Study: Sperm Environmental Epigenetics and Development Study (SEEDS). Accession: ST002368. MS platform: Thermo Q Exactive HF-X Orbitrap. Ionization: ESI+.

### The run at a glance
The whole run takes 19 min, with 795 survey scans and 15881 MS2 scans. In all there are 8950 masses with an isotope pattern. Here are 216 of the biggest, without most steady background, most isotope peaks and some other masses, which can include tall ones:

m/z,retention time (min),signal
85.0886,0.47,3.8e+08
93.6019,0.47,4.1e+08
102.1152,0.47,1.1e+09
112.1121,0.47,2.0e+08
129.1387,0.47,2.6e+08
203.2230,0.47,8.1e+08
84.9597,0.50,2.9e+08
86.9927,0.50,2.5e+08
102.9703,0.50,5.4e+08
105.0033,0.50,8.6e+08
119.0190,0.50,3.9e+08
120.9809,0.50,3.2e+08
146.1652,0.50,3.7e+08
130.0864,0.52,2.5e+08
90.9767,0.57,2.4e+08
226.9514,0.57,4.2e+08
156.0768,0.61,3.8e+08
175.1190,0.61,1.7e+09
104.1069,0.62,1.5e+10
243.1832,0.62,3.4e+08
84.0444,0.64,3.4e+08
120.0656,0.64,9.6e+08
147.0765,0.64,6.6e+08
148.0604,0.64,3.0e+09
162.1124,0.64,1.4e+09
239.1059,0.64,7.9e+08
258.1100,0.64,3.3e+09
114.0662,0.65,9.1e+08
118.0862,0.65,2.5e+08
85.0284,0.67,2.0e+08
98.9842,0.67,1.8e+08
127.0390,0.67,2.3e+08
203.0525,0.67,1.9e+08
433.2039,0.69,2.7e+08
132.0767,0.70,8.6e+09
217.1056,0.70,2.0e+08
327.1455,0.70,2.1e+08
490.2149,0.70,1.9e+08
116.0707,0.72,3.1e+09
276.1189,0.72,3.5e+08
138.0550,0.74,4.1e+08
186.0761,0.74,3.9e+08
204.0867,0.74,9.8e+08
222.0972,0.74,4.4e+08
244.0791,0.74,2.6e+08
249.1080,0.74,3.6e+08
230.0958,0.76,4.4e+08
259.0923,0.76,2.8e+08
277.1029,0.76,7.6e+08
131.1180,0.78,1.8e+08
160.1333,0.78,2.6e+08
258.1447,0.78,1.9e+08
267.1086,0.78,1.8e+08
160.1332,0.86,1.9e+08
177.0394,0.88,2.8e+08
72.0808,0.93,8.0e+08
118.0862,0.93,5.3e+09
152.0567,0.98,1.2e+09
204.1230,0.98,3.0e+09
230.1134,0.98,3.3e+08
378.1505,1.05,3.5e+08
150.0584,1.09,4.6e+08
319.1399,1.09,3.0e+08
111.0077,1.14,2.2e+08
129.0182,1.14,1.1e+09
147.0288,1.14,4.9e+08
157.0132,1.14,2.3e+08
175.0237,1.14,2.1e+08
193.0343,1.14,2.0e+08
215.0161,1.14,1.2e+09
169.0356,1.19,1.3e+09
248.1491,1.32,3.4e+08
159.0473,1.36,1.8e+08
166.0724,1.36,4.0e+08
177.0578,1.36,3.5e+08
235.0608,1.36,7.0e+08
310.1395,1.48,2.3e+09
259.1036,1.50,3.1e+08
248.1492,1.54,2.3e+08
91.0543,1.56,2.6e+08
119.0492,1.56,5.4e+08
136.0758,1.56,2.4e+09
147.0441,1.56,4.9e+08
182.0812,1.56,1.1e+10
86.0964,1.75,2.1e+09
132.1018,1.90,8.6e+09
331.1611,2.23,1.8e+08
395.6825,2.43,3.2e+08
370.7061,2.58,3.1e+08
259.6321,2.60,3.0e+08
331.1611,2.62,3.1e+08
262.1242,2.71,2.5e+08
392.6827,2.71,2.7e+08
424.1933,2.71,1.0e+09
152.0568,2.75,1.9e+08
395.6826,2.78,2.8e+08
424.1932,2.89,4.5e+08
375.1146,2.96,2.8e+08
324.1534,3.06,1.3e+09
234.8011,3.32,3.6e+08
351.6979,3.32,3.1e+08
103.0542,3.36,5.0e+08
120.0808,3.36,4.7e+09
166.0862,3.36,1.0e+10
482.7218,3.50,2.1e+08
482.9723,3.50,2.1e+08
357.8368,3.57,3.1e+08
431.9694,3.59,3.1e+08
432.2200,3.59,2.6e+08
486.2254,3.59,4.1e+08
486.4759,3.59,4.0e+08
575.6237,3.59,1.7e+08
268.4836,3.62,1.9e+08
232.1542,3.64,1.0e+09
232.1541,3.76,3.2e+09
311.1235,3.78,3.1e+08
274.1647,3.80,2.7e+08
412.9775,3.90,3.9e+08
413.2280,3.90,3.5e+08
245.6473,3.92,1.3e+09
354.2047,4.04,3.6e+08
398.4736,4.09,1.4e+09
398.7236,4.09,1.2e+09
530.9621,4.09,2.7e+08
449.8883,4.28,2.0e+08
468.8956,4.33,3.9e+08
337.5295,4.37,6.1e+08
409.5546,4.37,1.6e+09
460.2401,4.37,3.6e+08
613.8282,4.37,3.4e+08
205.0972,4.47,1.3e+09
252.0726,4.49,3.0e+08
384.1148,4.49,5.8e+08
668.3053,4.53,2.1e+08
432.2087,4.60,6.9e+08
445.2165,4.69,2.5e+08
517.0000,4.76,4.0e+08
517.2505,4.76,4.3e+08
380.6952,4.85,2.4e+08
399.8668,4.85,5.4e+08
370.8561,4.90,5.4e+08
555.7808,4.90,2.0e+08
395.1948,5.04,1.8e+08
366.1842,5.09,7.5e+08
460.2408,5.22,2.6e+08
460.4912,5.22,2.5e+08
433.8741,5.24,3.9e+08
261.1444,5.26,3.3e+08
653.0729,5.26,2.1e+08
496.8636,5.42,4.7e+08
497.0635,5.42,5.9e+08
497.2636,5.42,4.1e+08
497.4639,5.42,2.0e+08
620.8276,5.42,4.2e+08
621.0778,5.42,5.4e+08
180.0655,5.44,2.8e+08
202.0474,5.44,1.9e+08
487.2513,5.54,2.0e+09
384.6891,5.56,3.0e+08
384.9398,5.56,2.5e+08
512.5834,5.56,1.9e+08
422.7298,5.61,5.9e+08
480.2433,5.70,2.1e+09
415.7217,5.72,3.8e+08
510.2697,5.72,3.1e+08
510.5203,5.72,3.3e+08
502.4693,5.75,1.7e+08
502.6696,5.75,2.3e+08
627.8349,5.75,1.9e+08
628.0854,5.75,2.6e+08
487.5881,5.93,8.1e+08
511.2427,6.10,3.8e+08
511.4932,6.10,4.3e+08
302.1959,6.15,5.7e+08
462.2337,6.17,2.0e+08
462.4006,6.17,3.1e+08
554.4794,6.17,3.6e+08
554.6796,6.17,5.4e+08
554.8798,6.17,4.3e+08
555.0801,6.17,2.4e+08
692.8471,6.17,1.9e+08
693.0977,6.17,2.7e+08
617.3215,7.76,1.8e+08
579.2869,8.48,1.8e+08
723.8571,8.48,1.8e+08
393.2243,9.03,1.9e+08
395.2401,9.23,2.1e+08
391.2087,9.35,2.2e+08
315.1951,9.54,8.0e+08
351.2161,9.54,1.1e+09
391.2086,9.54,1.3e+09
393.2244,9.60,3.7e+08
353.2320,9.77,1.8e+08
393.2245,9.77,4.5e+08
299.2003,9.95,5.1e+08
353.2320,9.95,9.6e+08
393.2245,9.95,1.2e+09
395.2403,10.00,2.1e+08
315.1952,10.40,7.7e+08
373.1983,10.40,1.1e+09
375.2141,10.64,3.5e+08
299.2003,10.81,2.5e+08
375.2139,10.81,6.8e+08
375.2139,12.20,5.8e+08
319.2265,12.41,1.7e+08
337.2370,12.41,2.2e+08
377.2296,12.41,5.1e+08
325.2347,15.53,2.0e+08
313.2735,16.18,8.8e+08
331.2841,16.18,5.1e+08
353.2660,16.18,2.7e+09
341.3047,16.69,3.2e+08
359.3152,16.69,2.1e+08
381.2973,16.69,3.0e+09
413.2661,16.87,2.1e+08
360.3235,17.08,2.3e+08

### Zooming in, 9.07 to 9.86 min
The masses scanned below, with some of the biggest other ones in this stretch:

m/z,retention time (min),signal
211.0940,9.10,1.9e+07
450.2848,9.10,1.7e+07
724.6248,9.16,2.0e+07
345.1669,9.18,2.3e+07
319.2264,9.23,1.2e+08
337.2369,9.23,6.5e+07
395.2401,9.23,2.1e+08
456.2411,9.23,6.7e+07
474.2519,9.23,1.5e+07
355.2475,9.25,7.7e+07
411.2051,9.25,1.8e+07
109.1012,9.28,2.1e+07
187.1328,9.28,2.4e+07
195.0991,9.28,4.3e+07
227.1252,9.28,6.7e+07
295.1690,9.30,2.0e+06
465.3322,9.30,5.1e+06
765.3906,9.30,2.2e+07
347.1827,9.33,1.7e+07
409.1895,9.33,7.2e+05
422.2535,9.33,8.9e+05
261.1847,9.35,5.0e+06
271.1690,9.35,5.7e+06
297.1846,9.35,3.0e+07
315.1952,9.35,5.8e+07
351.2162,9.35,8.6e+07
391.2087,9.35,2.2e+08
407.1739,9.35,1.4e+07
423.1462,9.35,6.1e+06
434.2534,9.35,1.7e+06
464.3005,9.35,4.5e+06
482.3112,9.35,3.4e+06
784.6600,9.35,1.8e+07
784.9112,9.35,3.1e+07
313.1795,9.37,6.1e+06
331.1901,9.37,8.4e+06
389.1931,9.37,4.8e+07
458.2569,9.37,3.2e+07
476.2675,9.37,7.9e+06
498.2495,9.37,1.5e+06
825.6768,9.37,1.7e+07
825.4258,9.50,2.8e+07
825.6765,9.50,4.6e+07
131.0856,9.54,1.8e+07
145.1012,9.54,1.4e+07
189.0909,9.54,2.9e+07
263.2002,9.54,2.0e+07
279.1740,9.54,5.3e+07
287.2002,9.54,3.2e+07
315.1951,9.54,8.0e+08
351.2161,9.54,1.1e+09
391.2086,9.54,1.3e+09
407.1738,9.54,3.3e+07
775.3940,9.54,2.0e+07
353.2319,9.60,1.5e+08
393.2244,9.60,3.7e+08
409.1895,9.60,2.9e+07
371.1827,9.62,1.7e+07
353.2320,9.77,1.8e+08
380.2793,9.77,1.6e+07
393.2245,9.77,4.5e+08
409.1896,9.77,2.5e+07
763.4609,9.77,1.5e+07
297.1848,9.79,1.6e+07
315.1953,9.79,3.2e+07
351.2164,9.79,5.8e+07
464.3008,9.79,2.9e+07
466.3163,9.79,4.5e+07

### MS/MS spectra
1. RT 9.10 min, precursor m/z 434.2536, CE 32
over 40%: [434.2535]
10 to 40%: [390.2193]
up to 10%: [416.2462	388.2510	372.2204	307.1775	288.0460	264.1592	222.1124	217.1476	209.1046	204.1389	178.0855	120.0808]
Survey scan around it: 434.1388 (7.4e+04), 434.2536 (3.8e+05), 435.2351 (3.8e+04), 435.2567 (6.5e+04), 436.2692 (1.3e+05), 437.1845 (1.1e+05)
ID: Tentative composition C24H36NO6+. A better scan would help confirm this.

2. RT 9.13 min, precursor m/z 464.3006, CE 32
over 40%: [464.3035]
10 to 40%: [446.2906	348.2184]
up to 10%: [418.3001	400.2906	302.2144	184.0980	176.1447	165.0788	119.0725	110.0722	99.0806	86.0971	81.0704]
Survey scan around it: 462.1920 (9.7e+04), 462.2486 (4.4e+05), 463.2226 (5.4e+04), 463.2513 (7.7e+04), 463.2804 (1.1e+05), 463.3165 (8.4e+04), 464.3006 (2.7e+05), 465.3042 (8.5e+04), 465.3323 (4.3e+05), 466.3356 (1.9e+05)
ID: Ion formula C26H42NO6+; adduct and structure open. Confidence 0.97.
Assigned peaks:
  464.3035 = precursor
  446.2906 = C26H40NO5+ loss of H2O
  348.2184 = C20H30NO4+
  165.0788 = C9H11NO2+•
  119.0725 = C8H9N+•
  99.0806 = C6H11O+
  86.0971 = C5H12N+
  81.0704 = C6H9+

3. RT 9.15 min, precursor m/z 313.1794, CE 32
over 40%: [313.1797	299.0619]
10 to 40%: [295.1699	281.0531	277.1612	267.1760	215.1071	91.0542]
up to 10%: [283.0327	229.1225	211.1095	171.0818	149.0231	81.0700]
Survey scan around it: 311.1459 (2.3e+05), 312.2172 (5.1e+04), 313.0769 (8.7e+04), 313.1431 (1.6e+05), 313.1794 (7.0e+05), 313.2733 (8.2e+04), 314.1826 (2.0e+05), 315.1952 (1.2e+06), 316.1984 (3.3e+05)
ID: Mass differences fit H2O to 295.1699. By mass alone: 91.0542 C7H7+, 81.0700 C6H9+. Possible markers: 91.0542 (benzyl or tropylium). No formula scored well. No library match.

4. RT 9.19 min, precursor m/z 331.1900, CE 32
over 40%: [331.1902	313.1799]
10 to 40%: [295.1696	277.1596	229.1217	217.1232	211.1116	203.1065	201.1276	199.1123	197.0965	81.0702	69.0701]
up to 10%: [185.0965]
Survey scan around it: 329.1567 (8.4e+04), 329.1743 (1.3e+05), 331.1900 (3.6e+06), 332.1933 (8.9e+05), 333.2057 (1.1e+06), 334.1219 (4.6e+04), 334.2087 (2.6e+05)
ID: Ion formula C20H27O4+; adduct and structure open. Confidence 0.99.
Assigned peaks:
  331.1902 = precursor
  313.1799 = C20H25O3+ loss of H2O
  295.1696 = C20H23O2+ loss of 2 H2O
  277.1596 = C20H21O+ loss of 3 H2O
  229.1217 = C15H17O2+
  217.1232 = C14H17O2+
  211.1116 = C15H15O+
  203.1065 = C13H15O2+
  201.1276 = C14H17O+
  199.1123 = C14H15O+
  197.0965 = C14H13O+
  185.0965 = C13H13O+
  81.0702 = C6H9+
  69.0701 = C5H9+

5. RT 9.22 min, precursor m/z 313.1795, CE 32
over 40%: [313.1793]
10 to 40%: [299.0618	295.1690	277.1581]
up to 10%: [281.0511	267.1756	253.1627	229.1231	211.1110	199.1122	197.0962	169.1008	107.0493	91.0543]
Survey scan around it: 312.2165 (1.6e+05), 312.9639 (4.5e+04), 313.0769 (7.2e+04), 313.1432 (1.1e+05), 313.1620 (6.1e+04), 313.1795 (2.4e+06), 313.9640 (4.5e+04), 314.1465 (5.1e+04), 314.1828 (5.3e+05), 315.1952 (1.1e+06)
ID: Appears at about the same time as scan 4, and the two masses fit one molecule, C20H26O4, as [M+H]+ there and [M+H-H2O]+ here. Going by this scan only: Mass differences fit H2O to 295.1690, 2 H2O to 277.1581. By mass alone: 169.1008 C13H13+, 107.0493 C7H7O+, 91.0543 C7H7+. Possible markers: 91.0543 (benzyl or tropylium). No formula scored well. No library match.

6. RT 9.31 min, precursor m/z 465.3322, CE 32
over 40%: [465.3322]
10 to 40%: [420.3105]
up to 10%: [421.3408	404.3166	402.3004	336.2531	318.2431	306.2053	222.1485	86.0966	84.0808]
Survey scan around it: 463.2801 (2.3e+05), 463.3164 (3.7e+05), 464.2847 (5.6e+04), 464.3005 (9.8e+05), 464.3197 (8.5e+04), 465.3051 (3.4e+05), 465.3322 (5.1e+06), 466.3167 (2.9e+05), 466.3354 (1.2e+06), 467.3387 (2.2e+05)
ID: Tentative composition C26H45N2O5+. Confidence 0.83.
Assigned peaks:
  465.3322 = precursor
  420.3105 = C25H42NO4+ loss of CH3NO
  336.2531 = C20H34NO3+
  84.0808 = C5H10N+

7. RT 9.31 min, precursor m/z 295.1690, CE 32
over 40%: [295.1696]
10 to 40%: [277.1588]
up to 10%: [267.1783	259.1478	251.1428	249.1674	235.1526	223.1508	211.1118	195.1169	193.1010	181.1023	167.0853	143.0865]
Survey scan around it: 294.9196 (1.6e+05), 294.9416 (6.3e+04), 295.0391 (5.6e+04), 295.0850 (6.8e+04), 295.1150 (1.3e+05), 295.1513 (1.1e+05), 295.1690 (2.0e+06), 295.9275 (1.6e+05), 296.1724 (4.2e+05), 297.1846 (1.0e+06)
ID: Comes out with scan 4, and the two masses fit one molecule, C20H26O4, as [M+H]+ there and [M+H-2H2O]+ here. The ion is then C20H23O2+.
Assigned peaks:
  295.1696 = precursor
  277.1588 = C20H21O+ loss of H2O
  259.1478 = C20H19+ loss of 2 H2O
  251.1428 = C18H19O+ loss of C2H4O
  211.1118 = C15H15O+ loss of C5H8O
  195.1169 = C15H15+
  193.1010 = C15H13+
  167.0853 = C13H11+
  143.0865 = C11H11+

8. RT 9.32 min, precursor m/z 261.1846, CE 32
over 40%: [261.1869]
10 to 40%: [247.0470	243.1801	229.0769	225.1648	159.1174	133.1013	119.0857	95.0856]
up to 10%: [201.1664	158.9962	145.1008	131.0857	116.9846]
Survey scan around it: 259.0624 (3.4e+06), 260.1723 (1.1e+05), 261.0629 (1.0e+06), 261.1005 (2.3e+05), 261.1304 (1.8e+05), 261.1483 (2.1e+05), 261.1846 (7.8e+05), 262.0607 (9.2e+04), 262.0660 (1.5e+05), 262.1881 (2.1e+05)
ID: By mass alone: 159.1174 C12H15+, 145.1008 C11H13+, 133.1013 C10H13+, 131.0857 C10H11+, 119.0857 C9H11+, 95.0856 C7H11+. No formula scored well. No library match. The spectrum may be mixed.

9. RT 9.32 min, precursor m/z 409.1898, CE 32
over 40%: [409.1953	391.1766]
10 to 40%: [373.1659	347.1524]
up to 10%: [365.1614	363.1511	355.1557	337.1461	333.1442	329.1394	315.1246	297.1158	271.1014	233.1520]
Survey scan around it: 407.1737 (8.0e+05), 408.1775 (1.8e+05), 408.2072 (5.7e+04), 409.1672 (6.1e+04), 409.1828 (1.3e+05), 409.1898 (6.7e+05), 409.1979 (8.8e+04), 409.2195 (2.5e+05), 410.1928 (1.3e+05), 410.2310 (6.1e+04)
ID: Likely metal adduct ion. Confidence 0.63.

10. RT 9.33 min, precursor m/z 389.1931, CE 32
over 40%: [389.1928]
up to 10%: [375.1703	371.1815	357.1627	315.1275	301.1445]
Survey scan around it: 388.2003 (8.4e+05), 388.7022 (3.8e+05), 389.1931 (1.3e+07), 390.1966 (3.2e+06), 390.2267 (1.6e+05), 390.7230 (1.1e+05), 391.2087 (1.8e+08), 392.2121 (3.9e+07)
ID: Ion C20H30NaO6+, likely [M+Na]+ of C20H30O6; structure open.

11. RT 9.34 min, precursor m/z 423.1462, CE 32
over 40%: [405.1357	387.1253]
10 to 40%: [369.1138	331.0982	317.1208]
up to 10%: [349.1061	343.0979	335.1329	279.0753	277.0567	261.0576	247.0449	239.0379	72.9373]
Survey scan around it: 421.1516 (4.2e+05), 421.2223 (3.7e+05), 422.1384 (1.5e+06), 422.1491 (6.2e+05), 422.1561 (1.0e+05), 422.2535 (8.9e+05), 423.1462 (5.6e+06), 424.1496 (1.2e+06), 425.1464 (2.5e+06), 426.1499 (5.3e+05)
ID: Mass differences fit H2O to 405.1357, 2 H2O to 387.1253, 3 H2O to 369.1138. Formula candidates: C19H21F2N4O5+ 0.10. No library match.

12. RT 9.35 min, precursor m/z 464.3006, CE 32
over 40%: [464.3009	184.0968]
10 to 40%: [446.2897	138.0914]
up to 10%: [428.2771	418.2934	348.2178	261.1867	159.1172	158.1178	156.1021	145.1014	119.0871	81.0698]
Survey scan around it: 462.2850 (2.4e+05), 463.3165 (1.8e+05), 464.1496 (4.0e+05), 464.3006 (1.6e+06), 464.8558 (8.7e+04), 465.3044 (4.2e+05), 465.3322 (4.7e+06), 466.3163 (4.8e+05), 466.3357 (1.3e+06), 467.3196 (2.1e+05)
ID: Ion formula C26H42NO6+; adduct and structure open. Confidence 0.97.
Assigned peaks:
  464.3009 = precursor
  446.2897 = C26H40NO5+ loss of H2O
  348.2178 = C20H30NO4+
  184.0968 = C9H14NO3+
  159.1172 = C12H15+
  158.1178 = C8H16NO2+
  156.1021 = C8H14NO2+
  145.1014 = C11H13+
  138.0914 = C8H12NO+
  81.0698 = C6H9+

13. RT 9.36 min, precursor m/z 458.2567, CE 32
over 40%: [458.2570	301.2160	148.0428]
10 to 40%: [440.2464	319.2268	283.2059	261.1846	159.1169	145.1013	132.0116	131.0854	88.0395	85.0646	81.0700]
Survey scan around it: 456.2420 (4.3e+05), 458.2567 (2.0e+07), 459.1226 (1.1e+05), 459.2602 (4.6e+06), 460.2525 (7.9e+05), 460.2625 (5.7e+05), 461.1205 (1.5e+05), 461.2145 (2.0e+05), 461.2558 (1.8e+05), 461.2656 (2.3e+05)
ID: Ion formula C23H40NO6S+; adduct and structure open. Confidence 0.99.
Assigned peaks:
  458.2570 = precursor
  440.2464 = C23H38NO5S+ loss of H2O
  319.2268 = C20H31O3+
  301.2160 = C20H29O2+
  283.2059 = C20H27O+
  261.1846 = C17H25O2+
  159.1169 = C12H15+
  148.0428 = C5H10NO2S+
  145.1013 = C11H13+
  132.0116 = C4H6NO2S+
  131.0854 = C10H11+
  88.0395 = C3H6NO2+
  85.0646 = C5H9O+
  81.0700 = C6H9+

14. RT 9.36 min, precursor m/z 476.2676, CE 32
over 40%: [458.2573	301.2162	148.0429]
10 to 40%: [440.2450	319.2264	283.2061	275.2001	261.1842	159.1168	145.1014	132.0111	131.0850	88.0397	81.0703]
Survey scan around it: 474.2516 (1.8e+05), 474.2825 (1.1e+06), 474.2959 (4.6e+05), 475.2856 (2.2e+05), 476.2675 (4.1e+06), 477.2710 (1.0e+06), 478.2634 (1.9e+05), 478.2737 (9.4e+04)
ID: Ion C23H42NO7S+, likely [M+H]+ of C23H41NO7S; structure open. Confidence 0.98. Class: Fatty Acyls.
Assigned peaks:
  458.2573 = C23H40NO6S+ loss of H2O
  319.2264 = C20H31O3+
  301.2162 = C20H29O2+
  283.2061 = C20H27O+
  275.2001 = C18H27O2+
  261.1842 = C17H25O2+
  159.1168 = C12H15+
  148.0429 = C5H10NO2S+
  145.1014 = C11H13+
  132.0111 = C4H6NO2S+
  131.0850 = C10H11+
  88.0397 = C3H6NO2+
  81.0703 = C6H9+

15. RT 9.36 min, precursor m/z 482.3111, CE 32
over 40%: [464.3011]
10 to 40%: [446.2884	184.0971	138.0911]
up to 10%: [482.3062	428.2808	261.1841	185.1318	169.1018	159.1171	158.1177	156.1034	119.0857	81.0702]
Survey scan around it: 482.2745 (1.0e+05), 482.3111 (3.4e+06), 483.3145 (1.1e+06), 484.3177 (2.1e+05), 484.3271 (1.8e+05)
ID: Ion formula C26H44NO7+; adduct and structure open. Confidence 0.99.
Assigned peaks:
  482.3062 = precursor
  464.3011 = C26H42NO6+ loss of H2O
  261.1841 = C17H25O2+
  185.1318 = C14H17+
  184.0971 = C9H14NO3+
  159.1171 = C12H15+
  158.1177 = C8H16NO2+
  138.0911 = C8H12NO+
  119.0857 = C9H11+
  81.0702 = C6H9+

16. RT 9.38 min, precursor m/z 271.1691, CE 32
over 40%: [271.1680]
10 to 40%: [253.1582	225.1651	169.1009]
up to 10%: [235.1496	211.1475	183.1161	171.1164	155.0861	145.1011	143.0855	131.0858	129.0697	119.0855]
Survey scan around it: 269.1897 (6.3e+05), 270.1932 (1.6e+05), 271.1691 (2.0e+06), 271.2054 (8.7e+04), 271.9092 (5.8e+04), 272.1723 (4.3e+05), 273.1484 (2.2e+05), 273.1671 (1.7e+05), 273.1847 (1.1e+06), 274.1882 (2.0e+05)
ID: Ion formula C18H23O2+; adduct and structure open. Confidence 0.99.
Assigned peaks:
  271.1680 = precursor
  253.1582 = C18H21O+ loss of H2O
  211.1475 = C16H19+ loss of C2H4O2
  183.1161 = C14H15+ loss of C4H8O2
  171.1164 = C13H15+
  169.1009 = C13H13+
  155.0861 = C12H11+
  145.1011 = C11H13+
  143.0855 = C11H11+
  131.0858 = C10H11+
  129.0697 = C10H9+
  119.0855 = C9H11+

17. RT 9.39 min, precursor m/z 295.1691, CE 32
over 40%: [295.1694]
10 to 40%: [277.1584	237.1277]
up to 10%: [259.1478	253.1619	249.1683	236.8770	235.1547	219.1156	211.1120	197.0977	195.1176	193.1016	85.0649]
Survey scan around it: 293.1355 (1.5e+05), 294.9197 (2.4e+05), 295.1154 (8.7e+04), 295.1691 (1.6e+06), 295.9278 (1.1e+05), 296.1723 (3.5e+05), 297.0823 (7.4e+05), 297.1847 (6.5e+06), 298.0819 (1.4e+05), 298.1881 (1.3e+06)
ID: Appears at about the same time as scan 4, and the two masses fit one molecule, C20H26O4, as [M+H]+ there and [M+H-2H2O]+ here. So this ion is probably C20H23O2+.
Assigned peaks:
  295.1694 = precursor
  277.1584 = C20H21O+ loss of H2O
  259.1478 = C20H19+ loss of 2 H2O
  237.1277 = C17H17O+ loss of C3H6O
  211.1120 = C15H15O+ loss of C5H8O
  195.1176 = C15H15+
  193.1016 = C15H13+
  85.0649 = C5H9O+

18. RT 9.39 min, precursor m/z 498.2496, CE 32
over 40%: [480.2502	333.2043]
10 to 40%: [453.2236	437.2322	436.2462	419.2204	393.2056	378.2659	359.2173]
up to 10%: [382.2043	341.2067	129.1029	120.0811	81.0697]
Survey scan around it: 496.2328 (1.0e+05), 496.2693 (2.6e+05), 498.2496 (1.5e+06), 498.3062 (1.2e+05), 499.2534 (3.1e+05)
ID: Comes out with scan 14, and the two masses fit one molecule, C23H41NO7S, as [M+H]+ there and [M+Na]+ here. The ion is then C23H41NNaO7S+.

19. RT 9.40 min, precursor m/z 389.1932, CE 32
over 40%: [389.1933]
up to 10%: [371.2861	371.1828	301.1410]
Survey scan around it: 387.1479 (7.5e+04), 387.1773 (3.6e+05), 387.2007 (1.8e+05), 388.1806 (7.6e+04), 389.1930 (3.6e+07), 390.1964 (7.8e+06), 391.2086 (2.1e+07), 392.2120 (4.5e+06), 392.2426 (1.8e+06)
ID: Ion formula C20H30NaO6+; adduct and structure open. Confidence 0.94.
Assigned peaks:
  389.1933 = precursor
  371.1828 = C20H28NaO5+ loss of H2O
  301.1410 = C16H22NaO4+ loss of C4H8O2

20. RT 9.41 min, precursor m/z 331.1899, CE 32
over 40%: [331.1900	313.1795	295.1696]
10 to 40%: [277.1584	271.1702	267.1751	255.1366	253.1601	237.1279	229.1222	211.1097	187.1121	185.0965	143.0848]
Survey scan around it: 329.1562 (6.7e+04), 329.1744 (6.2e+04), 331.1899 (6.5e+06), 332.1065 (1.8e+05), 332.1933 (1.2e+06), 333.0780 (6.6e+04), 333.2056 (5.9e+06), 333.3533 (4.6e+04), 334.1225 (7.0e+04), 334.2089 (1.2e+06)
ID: Ion formula C20H27O4+; adduct and structure open. Confidence 1.00.
Assigned peaks:
  331.1900 = precursor
  313.1795 = C20H25O3+ loss of H2O
  295.1696 = C20H23O2+ loss of 2 H2O
  277.1584 = C20H21O+ loss of 3 H2O
  271.1702 = C18H23O2+ loss of C2H4O2
  267.1751 = C19H23O+ loss of CH2O2 + H2O
  237.1279 = C17H17O+
  229.1222 = C15H17O2+
  187.1121 = C13H15O+
  185.0965 = C13H13O+
  143.0848 = C11H11+

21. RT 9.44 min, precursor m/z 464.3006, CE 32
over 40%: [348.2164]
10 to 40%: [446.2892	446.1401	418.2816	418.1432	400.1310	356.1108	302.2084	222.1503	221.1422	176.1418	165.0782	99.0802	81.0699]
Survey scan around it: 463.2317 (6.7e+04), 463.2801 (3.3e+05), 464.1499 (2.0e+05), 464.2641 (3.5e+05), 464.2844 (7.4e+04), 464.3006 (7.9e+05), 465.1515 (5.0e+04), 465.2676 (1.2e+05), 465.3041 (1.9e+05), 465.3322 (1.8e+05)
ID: Appears at about the same time as scan 15, whose fragments include this mass, so it may be a piece broken off in the ion source. Without that clue: Ion formula C26H42NO6+; adduct and structure open. A better scan would help confirm this. Confidence 0.95.
Assigned peaks:
  446.2892 = C26H40NO5+ loss of H2O
  348.2164 = C20H30NO4+
  221.1422 = C13H19NO2+•
  165.0782 = C9H11NO2+•
  99.0802 = C6H11O+
  81.0699 = C6H9+

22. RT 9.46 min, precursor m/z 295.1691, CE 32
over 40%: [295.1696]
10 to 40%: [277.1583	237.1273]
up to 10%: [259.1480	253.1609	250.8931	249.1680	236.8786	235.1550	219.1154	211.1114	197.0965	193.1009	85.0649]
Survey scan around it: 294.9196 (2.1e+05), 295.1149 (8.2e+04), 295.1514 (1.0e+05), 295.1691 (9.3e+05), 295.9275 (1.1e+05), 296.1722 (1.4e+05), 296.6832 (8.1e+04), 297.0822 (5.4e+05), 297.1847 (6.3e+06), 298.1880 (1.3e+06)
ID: This mass peaks at the same time as that of scan 4, and the two masses fit one molecule, C20H26O4, as [M+H]+ there and [M+H-2H2O]+ here. So this ion is probably C20H23O2+.
Assigned peaks:
  295.1696 = precursor
  277.1583 = C20H21O+ loss of H2O
  259.1480 = C20H19+ loss of 2 H2O
  237.1273 = C17H17O+ loss of C3H6O
  211.1114 = C15H15O+ loss of C5H8O
  197.0965 = C14H13O+ loss of C6H10O
  193.1009 = C15H13+
  85.0649 = C5H9O+

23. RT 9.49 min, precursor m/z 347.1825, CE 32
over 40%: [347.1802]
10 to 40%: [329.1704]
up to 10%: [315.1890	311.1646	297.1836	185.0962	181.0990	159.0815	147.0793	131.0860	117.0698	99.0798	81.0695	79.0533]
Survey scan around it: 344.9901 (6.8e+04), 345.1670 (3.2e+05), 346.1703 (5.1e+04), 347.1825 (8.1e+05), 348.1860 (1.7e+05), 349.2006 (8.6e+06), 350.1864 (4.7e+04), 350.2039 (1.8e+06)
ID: By mass alone: 131.0860 C10H11+, 117.0698 C9H9+, 81.0695 C6H9+. No formula scored well. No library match.

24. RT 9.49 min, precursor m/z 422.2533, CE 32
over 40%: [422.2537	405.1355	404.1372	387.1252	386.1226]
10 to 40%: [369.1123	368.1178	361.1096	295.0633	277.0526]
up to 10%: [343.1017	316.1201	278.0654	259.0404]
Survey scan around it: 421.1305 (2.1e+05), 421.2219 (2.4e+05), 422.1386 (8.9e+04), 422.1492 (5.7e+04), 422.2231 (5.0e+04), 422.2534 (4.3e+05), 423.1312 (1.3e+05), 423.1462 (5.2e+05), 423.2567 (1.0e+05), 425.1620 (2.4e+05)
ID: Tentative composition C23H36NO6+. A better scan would help confirm this. Some main peaks are unassigned, so the spectrum may be mixed.

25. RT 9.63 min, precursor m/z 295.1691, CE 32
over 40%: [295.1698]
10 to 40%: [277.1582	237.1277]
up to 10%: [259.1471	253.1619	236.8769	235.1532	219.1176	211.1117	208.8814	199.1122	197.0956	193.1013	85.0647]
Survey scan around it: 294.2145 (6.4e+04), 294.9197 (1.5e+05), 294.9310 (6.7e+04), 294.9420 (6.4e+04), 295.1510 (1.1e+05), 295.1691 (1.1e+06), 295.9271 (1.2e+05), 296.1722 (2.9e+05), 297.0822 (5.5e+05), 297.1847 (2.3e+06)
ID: This mass peaks at the same time as that of scan 4, and together they fit one molecule, C20H26O4, as [M+H]+ there and [M+H-2H2O]+ here. So this ion is probably C20H23O2+.
Assigned peaks:
  295.1698 = precursor
  277.1582 = C20H21O+ loss of H2O
  237.1277 = C17H17O+ loss of C3H6O
  219.1176 = C17H15+ loss of C3H8O2
  211.1117 = C15H15O+ loss of C5H8O
  199.1122 = C14H15O+ loss of C6H8O
  197.0956 = C14H13O+ loss of C6H10O
  193.1013 = C15H13+
  85.0647 = C5H9O+

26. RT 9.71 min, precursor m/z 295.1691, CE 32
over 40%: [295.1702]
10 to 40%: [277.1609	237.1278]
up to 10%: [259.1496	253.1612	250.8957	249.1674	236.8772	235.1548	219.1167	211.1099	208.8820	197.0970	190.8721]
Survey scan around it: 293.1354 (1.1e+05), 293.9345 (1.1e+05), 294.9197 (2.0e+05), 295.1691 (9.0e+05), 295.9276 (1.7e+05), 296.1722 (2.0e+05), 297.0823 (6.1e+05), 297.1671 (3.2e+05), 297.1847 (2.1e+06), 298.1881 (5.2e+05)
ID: This mass peaks at the same time as that of scan 4, and the two masses fit one molecule, C20H26O4, as [M+H]+ there and [M+H-2H2O]+ here. That would make the ion C20H23O2+.

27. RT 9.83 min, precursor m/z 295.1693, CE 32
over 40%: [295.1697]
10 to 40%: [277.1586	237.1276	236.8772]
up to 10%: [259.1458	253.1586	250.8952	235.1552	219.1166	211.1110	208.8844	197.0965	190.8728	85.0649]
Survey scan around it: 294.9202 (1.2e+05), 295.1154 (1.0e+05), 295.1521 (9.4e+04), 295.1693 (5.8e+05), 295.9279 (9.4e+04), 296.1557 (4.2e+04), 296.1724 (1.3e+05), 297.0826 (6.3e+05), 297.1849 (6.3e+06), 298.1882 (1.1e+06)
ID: This mass peaks at the same time as that of scan 4, and the two masses fit one molecule, C20H26O4, as [M+H]+ there and [M+H-2H2O]+ here. That would make the ion C20H23O2+.
Assigned peaks:
  295.1697 = precursor
  277.1586 = C20H21O+ loss of H2O
  253.1586 = C18H21O+ loss of C2H2O
  237.1276 = C17H17O+ loss of C3H6O
  219.1166 = C17H15+ loss of C3H8O2
  211.1110 = C15H15O+ loss of C5H8O
  197.0965 = C14H13O+ loss of C6H10O
  85.0649 = C5H9O+

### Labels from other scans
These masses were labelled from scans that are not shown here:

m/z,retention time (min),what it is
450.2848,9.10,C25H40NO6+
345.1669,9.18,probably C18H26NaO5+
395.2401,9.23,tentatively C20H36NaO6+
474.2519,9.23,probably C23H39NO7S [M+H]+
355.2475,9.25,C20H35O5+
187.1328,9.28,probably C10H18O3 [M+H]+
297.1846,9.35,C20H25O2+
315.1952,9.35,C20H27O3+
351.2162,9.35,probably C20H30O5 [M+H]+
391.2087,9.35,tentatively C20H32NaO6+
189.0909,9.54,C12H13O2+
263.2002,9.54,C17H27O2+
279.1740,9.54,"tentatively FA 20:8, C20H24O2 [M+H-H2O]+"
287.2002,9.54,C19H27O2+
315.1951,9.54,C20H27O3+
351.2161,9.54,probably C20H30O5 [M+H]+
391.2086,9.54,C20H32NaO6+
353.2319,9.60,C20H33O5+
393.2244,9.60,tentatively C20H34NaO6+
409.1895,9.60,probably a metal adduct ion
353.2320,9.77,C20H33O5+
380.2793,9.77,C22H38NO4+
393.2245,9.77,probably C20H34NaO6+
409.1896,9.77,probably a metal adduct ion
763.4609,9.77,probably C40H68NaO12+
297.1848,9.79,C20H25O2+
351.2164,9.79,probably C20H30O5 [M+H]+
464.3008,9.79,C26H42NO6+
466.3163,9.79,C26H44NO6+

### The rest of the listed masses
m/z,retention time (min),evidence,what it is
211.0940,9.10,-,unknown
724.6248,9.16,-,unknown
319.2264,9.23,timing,probably [M+H-2H2O]+ of the molecule that gives 355.2475 (C20H34O5)
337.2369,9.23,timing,probably [M+H-H2O]+ of the molecule that gives 355.2475 (C20H34O5)
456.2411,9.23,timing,probably [M+H-H2O]+ of the molecule that gives 474.2519 (C23H39NO7S)
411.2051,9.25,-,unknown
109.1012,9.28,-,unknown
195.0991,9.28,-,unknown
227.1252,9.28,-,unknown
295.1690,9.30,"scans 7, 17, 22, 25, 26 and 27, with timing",probably [M+H-2H2O]+ of the molecule that gives 331.1901 (C20H26O4)
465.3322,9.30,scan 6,tentatively C26H45N2O5+
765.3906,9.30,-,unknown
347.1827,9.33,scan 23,unknown
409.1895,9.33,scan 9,probably a metal adduct ion
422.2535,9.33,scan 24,tentatively C23H36NO6+ (the spectrum may be mixed)
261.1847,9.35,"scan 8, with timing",probably an in-source fragment of the molecule that gives 476.2675 (C23H41NO7S)
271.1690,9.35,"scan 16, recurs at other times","C18H23O2+ (perhaps background, or a peak's tail)"
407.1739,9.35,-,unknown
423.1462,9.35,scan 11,unknown
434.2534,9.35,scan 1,tentatively C24H36NO6+
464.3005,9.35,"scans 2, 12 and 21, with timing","C26H42NO6+, probably an in-source fragment of the molecule that gives 482.3112 (C26H44NO7+)"
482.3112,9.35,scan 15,C26H44NO7+
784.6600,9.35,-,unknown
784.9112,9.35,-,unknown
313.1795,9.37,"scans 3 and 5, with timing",probably [M+H-H2O]+ of the molecule that gives 331.1901 (C20H26O4)
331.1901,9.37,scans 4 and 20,"C20H27O4+, which with 313.1795 and 295.1690 fits [M+H]+ of C20H26O4"
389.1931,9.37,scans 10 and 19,probably C20H30O6 [M+Na]+
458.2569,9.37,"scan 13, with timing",probably [M+H-H2O]+ of the molecule that gives 476.2675 (C23H41NO7S)
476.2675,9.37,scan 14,probably C23H41NO7S [M+H]+
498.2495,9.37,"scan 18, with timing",probably [M+Na]+ of the molecule that gives 476.2675 (C23H41NO7S)
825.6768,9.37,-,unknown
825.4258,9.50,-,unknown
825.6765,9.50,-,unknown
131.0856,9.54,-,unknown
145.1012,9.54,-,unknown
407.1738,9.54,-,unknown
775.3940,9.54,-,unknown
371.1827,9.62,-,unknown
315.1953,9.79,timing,probably [M+H-2H2O]+ of the molecule that gives 351.2164 (C20H30O5)

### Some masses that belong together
- At 9.23 min, 2 masses probably come from one molecule, C23H39NO7S: 474.2519 [M+H]+ and 456.2411 [M+H-H2O]+.
- At 9.25 min, 3 masses probably come from one molecule, C20H34O5: 355.2475 [M+H]+, 337.2369 [M+H-H2O]+ and 319.2264 [M+H-2H2O]+.
- At 9.37 min, 4 masses probably come from one molecule, C23H41NO7S: 476.2675 [M+H]+, 498.2495 [M+Na]+, 458.2569 [M+H-H2O]+ and 261.1847 fragment.
- At 9.37 min, 3 masses probably come from one molecule, C20H26O4: 331.1901 [M+H]+, 313.1795 [M+H-H2O]+ and 295.1690 [M+H-2H2O]+.
- At 9.79 min, 2 masses probably come from one molecule, C20H30O5: 351.2164 [M+H]+ and 315.1953 [M+H-2H2O]+.